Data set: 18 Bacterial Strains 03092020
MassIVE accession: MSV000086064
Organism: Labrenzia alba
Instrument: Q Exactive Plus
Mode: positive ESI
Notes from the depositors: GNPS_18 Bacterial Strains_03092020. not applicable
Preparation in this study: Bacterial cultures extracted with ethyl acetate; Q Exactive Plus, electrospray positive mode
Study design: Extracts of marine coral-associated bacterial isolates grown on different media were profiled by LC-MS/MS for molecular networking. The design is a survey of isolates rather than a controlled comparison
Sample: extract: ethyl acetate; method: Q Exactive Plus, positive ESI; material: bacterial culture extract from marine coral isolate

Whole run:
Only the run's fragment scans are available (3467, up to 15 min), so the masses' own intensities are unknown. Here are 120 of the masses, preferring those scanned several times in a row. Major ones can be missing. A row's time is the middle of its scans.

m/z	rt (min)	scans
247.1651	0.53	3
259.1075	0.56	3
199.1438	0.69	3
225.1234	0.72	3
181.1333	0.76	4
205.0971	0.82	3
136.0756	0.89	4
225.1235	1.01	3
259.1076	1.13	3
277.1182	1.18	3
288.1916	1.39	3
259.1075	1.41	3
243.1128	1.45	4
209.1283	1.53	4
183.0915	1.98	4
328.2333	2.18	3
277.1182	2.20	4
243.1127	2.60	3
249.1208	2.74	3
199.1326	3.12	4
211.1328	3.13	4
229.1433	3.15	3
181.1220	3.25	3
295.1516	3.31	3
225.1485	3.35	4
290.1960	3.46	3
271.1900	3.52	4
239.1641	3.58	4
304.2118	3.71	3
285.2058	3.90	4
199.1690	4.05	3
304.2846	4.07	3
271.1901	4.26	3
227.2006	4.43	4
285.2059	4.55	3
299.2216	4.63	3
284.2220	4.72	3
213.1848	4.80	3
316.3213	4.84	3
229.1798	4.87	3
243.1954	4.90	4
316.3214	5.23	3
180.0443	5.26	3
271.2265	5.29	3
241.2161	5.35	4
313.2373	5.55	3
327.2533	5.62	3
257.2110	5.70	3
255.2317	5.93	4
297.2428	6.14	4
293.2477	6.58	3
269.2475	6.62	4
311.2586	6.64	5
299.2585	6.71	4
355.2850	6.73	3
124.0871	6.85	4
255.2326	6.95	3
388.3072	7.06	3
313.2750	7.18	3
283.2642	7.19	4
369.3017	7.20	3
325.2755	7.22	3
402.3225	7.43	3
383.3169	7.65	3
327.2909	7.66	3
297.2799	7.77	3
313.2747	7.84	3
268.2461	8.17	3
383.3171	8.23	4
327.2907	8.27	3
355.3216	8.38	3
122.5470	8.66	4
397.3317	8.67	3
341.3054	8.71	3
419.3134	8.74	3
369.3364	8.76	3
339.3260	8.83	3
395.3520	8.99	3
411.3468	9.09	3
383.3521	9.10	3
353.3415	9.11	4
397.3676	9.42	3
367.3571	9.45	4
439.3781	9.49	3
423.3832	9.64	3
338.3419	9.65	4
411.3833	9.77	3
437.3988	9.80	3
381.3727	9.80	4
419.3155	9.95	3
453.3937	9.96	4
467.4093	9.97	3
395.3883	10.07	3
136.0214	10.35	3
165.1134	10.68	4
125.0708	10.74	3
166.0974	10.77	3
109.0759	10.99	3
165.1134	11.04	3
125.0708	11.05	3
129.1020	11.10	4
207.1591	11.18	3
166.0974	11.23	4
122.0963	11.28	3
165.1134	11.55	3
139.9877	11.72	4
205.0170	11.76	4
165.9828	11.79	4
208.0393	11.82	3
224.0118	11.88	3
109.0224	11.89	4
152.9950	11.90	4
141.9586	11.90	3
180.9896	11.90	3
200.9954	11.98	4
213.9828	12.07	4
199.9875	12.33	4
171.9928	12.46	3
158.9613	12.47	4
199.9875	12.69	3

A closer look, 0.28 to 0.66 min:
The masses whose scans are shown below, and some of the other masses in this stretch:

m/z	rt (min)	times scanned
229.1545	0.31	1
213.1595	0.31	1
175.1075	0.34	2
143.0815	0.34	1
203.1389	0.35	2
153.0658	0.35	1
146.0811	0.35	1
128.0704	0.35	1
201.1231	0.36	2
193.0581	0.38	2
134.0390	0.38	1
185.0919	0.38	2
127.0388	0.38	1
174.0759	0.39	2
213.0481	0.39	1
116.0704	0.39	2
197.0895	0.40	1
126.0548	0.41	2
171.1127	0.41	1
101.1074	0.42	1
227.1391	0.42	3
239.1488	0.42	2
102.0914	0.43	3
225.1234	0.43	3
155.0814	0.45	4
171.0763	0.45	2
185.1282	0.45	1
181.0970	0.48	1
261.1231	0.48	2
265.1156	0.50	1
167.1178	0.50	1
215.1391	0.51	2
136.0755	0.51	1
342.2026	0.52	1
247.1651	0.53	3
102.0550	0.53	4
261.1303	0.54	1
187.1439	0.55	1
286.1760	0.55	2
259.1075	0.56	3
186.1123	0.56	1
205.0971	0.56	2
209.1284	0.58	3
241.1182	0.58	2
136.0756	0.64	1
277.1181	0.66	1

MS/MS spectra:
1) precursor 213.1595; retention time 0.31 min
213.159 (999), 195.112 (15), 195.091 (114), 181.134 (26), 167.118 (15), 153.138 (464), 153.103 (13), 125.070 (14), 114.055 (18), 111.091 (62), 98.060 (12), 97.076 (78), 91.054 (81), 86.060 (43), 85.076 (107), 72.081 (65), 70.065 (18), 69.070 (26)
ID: Ion C11H21N2O2+, likely [M+H]+ of C11H20N2O2; structure open. Class: Carboxylic acids and derivatives.
Candidates for C11H20N2O2 [M+H]+, with the chance of each:
- 29% COC(=O)C(CC(C)C)NC1=NCCC1
- 6% methyl 2-(2-iminopyrrolidin-1-yl)-4-methylpentanoate, COC(=O)C(CC(C)C)N1CCCC1=N
- 65% none of these

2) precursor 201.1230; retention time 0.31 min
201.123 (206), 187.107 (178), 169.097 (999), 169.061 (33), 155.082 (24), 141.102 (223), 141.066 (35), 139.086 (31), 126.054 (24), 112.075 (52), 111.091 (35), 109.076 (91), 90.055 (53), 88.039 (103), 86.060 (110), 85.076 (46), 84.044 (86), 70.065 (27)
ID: Tentative composition C9H17N2O3+.

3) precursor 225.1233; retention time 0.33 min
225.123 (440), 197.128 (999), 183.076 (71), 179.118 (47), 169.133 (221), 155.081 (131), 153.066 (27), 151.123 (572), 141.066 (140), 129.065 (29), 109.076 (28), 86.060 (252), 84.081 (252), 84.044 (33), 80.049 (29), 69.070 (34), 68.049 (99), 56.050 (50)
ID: Composition C11H17N2O3+; not identified further. Class: Carboxylic acids and derivatives.

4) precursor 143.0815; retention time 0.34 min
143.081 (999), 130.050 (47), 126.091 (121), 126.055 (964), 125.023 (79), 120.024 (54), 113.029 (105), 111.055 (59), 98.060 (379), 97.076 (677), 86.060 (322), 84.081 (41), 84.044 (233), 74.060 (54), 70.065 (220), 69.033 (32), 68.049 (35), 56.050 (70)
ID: Composition C6H11N2O2+; not identified further.

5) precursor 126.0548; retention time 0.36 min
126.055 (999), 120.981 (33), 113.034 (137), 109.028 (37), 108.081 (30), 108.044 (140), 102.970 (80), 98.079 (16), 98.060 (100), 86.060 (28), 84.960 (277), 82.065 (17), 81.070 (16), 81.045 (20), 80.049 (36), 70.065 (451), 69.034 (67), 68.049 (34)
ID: Ion C6H8NO2+, likely [M+H]+ of C6H7NO2; structure open.

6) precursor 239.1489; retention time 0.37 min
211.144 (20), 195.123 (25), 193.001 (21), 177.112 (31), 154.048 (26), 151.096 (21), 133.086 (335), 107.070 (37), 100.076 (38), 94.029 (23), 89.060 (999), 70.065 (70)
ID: [M+H]+ of C10H22O6, probably pentaethylene glycol, OCCOCCOCCOCCOCCO.
Candidates for C10H22O6 [M+H]+, with the chance of each:
- 88% pentaethylene glycol, OCCOCCOCCOCCOCCO
- 12% none of these

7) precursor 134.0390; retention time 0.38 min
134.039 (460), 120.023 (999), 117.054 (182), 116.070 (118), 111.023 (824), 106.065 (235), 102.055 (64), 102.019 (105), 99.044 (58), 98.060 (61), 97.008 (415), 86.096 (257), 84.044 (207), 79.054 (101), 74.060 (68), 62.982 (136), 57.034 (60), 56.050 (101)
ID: Small ions: 74.060 C3H8NO+, 57.034 C3H5O+, 56.050 C3H6N+.

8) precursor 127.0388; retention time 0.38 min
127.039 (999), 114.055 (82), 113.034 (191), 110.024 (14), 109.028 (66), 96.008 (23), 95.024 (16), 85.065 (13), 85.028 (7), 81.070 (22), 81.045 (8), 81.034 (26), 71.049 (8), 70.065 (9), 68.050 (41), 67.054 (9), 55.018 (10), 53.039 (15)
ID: Composition C6H7O3+; not identified further. A better scan would help confirm this.

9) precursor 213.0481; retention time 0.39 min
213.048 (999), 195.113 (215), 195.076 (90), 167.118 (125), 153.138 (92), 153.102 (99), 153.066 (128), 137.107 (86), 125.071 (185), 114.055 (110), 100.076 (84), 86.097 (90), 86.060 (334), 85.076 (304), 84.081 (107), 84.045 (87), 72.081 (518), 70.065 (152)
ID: Small ions: 114.055 C5H8NO2+, 86.060 C4H8NO+, 85.076 C4H9N2+, 84.045 C4H6NO+. Often a marker: 84.045 (glutamate or glutamine fragment); isomers are possible.

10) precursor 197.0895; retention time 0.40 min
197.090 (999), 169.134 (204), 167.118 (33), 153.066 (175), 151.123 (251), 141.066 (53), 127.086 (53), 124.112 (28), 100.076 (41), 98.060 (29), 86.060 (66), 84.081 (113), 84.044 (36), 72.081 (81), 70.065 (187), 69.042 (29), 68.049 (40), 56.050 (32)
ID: Composition C7H14N2NaO3+; not identified further. Another ion of the same compound would help confirm this.

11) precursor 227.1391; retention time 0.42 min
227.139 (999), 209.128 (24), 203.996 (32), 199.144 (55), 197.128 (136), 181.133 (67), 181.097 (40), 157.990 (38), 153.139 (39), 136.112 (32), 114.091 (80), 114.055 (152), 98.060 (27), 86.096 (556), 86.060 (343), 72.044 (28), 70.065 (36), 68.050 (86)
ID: [M+H]+ of C11H18N2O3; a weak lead is cyclo(L-Leu-L-4-Hyp), CC(C)CC1NC(=O)C2CC(O)CN2C1=O or something close to it. Class: Carboxylic acids and derivatives.
Candidates for C11H18N2O3 [M+H]+, with the chance of each:
- 20% cyclo(L-Leu-L-4-Hyp), CC(C)CC1NC(=O)C2CC(O)CN2C1=O
- 20% CC(C)CC1NC(=O)C2C(O)CCN2C1=O
- 5% CCC(C)C1NC(=O)C2C(O)CCN2C1=O
- 4% CCC(C)C1NC(=O)C2CCC(O)N2C1=O
- 3% CC(C)CC1N=C(O)C2CCC(O)N2C1=O
- 48% none of these

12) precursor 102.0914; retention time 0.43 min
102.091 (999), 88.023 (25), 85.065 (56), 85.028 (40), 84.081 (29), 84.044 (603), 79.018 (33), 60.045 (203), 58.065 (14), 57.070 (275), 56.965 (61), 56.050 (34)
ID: Composition C5H12NO+; not identified further.

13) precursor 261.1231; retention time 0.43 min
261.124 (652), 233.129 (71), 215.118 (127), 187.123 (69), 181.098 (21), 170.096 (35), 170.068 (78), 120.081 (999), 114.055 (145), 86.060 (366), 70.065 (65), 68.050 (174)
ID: Likely cyclo(-L-Phe-D-6-Hyp), O=C1C(Cc2ccccc2)N=C(O)C2(O)CCCN12 or a close isomer (C14H16N2O3, [M+H]+). Class: Carboxylic acids and derivatives.

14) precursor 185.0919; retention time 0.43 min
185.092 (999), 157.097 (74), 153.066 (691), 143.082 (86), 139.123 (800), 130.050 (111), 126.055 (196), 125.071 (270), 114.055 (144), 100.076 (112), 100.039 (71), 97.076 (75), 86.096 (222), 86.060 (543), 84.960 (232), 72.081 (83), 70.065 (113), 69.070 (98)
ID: Composition C8H13N2O3+; not identified further.
Candidates for C8H12N2O3 [M+H]+, with the chance of each:
- 11% S,R,R-cyclo(Ala, OHPro), CC1N=C(O)C2CC(O)CN2C1=O
- 89% none of these

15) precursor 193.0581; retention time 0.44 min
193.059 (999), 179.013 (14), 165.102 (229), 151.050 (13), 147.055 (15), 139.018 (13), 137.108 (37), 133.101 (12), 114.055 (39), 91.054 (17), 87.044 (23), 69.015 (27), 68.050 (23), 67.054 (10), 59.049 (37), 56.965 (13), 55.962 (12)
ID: Composition C7H10N2NaO3+; not identified further. Another ion of the same compound would help confirm this.

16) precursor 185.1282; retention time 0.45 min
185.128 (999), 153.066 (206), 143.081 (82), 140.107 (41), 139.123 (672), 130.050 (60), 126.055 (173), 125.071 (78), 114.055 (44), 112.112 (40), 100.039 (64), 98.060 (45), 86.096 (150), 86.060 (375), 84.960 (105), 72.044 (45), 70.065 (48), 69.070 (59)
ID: Tentative composition C9H17N2O2+.

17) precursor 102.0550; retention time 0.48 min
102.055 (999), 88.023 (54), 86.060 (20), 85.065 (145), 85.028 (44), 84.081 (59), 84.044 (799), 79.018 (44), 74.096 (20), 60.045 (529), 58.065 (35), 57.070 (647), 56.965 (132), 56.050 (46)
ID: Composition C4H8NO2+; not identified further.

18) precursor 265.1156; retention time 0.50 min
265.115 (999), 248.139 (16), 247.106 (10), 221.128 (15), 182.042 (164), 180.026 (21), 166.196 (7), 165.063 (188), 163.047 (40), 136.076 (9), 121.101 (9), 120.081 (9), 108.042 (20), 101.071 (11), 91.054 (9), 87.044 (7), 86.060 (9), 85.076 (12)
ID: Ion C11H18N2NaO4+, likely [M+Na]+ of C11H18N2O4; structure open.

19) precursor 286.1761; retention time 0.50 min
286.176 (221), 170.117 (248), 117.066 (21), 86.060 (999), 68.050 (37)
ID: Tentative composition C13H24N3O4+.

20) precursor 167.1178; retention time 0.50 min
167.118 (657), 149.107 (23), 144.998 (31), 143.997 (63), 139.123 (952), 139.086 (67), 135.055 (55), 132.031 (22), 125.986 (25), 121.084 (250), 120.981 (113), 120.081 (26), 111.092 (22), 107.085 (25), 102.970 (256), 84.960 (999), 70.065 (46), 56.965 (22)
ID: Tentative composition C9H15N2O+. Some main peaks are unassigned, so the spectrum may be mixed.

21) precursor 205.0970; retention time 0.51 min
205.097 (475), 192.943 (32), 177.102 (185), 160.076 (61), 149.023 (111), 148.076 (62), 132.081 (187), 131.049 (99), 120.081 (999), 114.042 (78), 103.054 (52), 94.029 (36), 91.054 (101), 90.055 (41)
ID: [M+H]+ of C11H12N2O2; a weak lead is O=C1CNC(=O)C(Cc2ccccc2)N1 or something close to it. Class: Carboxylic acids and derivatives.

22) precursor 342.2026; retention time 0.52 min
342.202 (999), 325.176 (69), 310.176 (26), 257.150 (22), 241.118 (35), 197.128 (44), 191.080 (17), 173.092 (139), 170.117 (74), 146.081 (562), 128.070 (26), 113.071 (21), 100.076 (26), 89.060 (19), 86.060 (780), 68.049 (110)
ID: Ion C16H28N3O5+, likely [M+H]+ of C16H27N3O5; structure open. Class: Carboxylic acids and derivatives.

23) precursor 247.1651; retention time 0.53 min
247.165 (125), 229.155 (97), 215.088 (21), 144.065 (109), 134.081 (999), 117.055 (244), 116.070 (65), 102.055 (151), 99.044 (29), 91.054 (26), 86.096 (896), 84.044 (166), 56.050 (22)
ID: Ion C11H23N2O4+, likely [M+H]+ of C11H22N2O4; structure open. Class: Carboxylic acids and derivatives.
Candidates for C11H22N2O4 [M+H]+, with the chance of each:
- 11% 4-[(2-amino-4-methylpentanoyl)amino]-3-methoxybutanoic acid, COC(CNC(=O)C(N)CC(C)C)CC(=O)O
- 4% COC(=O)CC(O)CNC(=O)C(N)CC(C)C (in silico)
- 85% none of these

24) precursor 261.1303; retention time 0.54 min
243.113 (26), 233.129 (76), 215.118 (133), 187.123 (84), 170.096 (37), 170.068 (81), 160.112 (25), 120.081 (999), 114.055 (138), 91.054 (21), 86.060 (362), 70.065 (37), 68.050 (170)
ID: Small ions: 120.081 C8H10N+, 114.055 C5H8NO2+, 86.060 C4H8NO+, 68.050 C4H6N+. Often a marker: 120.081 (phenylalanine immonium); isomers are possible.

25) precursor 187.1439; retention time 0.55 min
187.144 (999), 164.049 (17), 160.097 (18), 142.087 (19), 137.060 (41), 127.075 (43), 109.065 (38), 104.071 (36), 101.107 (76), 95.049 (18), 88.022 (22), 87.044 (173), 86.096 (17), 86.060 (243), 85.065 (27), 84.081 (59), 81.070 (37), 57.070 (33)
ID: Tentative composition C9H19N2O2+.

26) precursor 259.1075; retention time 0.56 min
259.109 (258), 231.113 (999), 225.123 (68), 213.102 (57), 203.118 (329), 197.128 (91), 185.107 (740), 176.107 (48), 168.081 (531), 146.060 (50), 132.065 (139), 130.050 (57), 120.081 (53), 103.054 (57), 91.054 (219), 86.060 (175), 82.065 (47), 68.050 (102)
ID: Ion C14H15N2O3+, likely [M+H]+ of C14H14N2O3; structure open.
Candidates for C14H14N2O3 [M+H]+, with the chance of each:
- 19% O=C1NC(=Cc2ccccc2)C(=O)N2CC(O)CC12 (in silico)
- 4% O=C1C(=Cc2ccccc2)NC(=O)C2(O)CCCN12
- 77% none of these

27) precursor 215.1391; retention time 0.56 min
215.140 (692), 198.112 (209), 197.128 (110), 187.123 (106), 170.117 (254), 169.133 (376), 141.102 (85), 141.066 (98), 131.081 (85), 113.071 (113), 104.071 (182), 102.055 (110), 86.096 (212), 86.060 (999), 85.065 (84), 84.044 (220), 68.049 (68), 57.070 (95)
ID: Ion C10H19N2O3+, likely [M+H]+ of C10H18N2O3; structure open.
Candidates for C10H18N2O3 [M+H]+, with the chance of each:
- 10% CC(C)CC1NC(=O)C(C(C)O)NC1=O
- 90% none of these

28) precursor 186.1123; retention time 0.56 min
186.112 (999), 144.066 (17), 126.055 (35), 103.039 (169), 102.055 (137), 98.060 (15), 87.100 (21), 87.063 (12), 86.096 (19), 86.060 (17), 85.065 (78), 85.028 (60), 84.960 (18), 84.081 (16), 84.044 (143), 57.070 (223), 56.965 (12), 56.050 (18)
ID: Composition C9H16NO3+; not identified further.

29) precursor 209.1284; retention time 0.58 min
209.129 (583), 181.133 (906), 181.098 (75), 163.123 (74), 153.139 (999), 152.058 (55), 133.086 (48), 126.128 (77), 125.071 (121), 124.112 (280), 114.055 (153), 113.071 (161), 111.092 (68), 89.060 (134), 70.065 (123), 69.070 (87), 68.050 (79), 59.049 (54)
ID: Composition C11H17N2O2+; not identified further.

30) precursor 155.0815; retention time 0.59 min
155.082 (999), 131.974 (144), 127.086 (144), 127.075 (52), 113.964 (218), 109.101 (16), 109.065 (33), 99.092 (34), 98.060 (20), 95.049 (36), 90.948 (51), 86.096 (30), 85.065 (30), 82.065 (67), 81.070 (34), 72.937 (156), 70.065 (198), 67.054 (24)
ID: Composition C7H11N2O2+; not identified further. May be an in-source fragment.

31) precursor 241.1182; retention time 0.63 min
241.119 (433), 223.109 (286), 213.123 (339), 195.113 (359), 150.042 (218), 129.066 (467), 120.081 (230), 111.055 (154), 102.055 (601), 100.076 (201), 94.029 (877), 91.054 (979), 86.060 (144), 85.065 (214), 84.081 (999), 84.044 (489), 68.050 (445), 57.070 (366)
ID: Composition C11H17N2O4+; not identified further. Class: Carboxylic acids and derivatives.

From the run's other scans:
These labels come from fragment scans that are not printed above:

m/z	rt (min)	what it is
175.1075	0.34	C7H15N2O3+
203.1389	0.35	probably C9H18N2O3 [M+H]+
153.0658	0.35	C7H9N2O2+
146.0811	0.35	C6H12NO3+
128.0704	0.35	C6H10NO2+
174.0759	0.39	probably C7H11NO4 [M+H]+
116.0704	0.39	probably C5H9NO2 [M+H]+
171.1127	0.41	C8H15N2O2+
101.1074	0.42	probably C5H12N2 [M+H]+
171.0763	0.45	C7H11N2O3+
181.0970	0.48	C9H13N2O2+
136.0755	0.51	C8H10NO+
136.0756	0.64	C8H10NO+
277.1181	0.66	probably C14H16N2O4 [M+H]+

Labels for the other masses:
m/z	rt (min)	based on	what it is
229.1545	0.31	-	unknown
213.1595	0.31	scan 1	probably C11H20N2O2 [M+H]+
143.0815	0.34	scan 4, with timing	probably [M+NH4]+ of the molecule that gives 126.0548 (C6H7NO2)
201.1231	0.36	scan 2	tentatively C9H17N2O3+
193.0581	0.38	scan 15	probably C7H10N2NaO3+
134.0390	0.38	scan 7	unknown
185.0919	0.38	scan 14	C8H13N2O3+
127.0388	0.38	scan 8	probably C6H7O3+
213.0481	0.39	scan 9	unknown
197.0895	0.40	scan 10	probably C7H14N2NaO3+
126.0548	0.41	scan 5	probably C6H7NO2 [M+H]+
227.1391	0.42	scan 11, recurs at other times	tentatively cyclo(L-Leu-L-4-Hyp) or an isomer, C11H18N2O3 [M+H]+ (perhaps background, or a peak's tail)
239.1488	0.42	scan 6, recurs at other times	likely pentaethylene glycol, C10H22O6 [M+H]+, usually a lab contaminant (perhaps background, or a peak's tail)
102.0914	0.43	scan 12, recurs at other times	probably C5H12NO+ (perhaps background, or a peak's tail)
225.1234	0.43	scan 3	C11H17N2O3+
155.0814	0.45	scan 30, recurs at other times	probably C7H11N2O2+ (perhaps background, or a peak's tail)
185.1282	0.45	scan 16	tentatively C9H17N2O2+
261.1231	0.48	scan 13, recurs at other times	likely cyclo(-L-Phe-D-6-Hyp) or an isomer, C14H16N2O3 [M+H]+ (perhaps background, or a peak's tail)
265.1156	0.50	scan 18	probably C11H18N2O4 [M+Na]+
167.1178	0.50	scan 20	tentatively C9H15N2O+ (the spectrum may be mixed)
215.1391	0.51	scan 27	probably C10H18N2O3 [M+H]+
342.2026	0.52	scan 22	probably C16H27N3O5 [M+H]+
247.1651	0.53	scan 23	probably C11H22N2O4 [M+H]+
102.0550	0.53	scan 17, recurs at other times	C4H8NO2+ (perhaps background, or a peak's tail)
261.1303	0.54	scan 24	unknown
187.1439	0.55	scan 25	tentatively C9H19N2O2+
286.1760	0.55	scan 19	tentatively C13H24N3O4+
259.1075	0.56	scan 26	probably C14H14N2O3 [M+H]+
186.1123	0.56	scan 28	C9H16NO3+
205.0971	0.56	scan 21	tentatively O=C1CNC(=O)C(Cc2ccccc2)N1 or an isomer, C11H12N2O2 [M+H]+
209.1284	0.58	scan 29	C11H17N2O2+
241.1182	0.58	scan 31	C11H17N2O4+

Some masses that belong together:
- At 0.41 min, 2 masses probably come from one molecule, C6H7NO2: 126.0548 [M+H]+ and 143.0815 [M+NH4]+.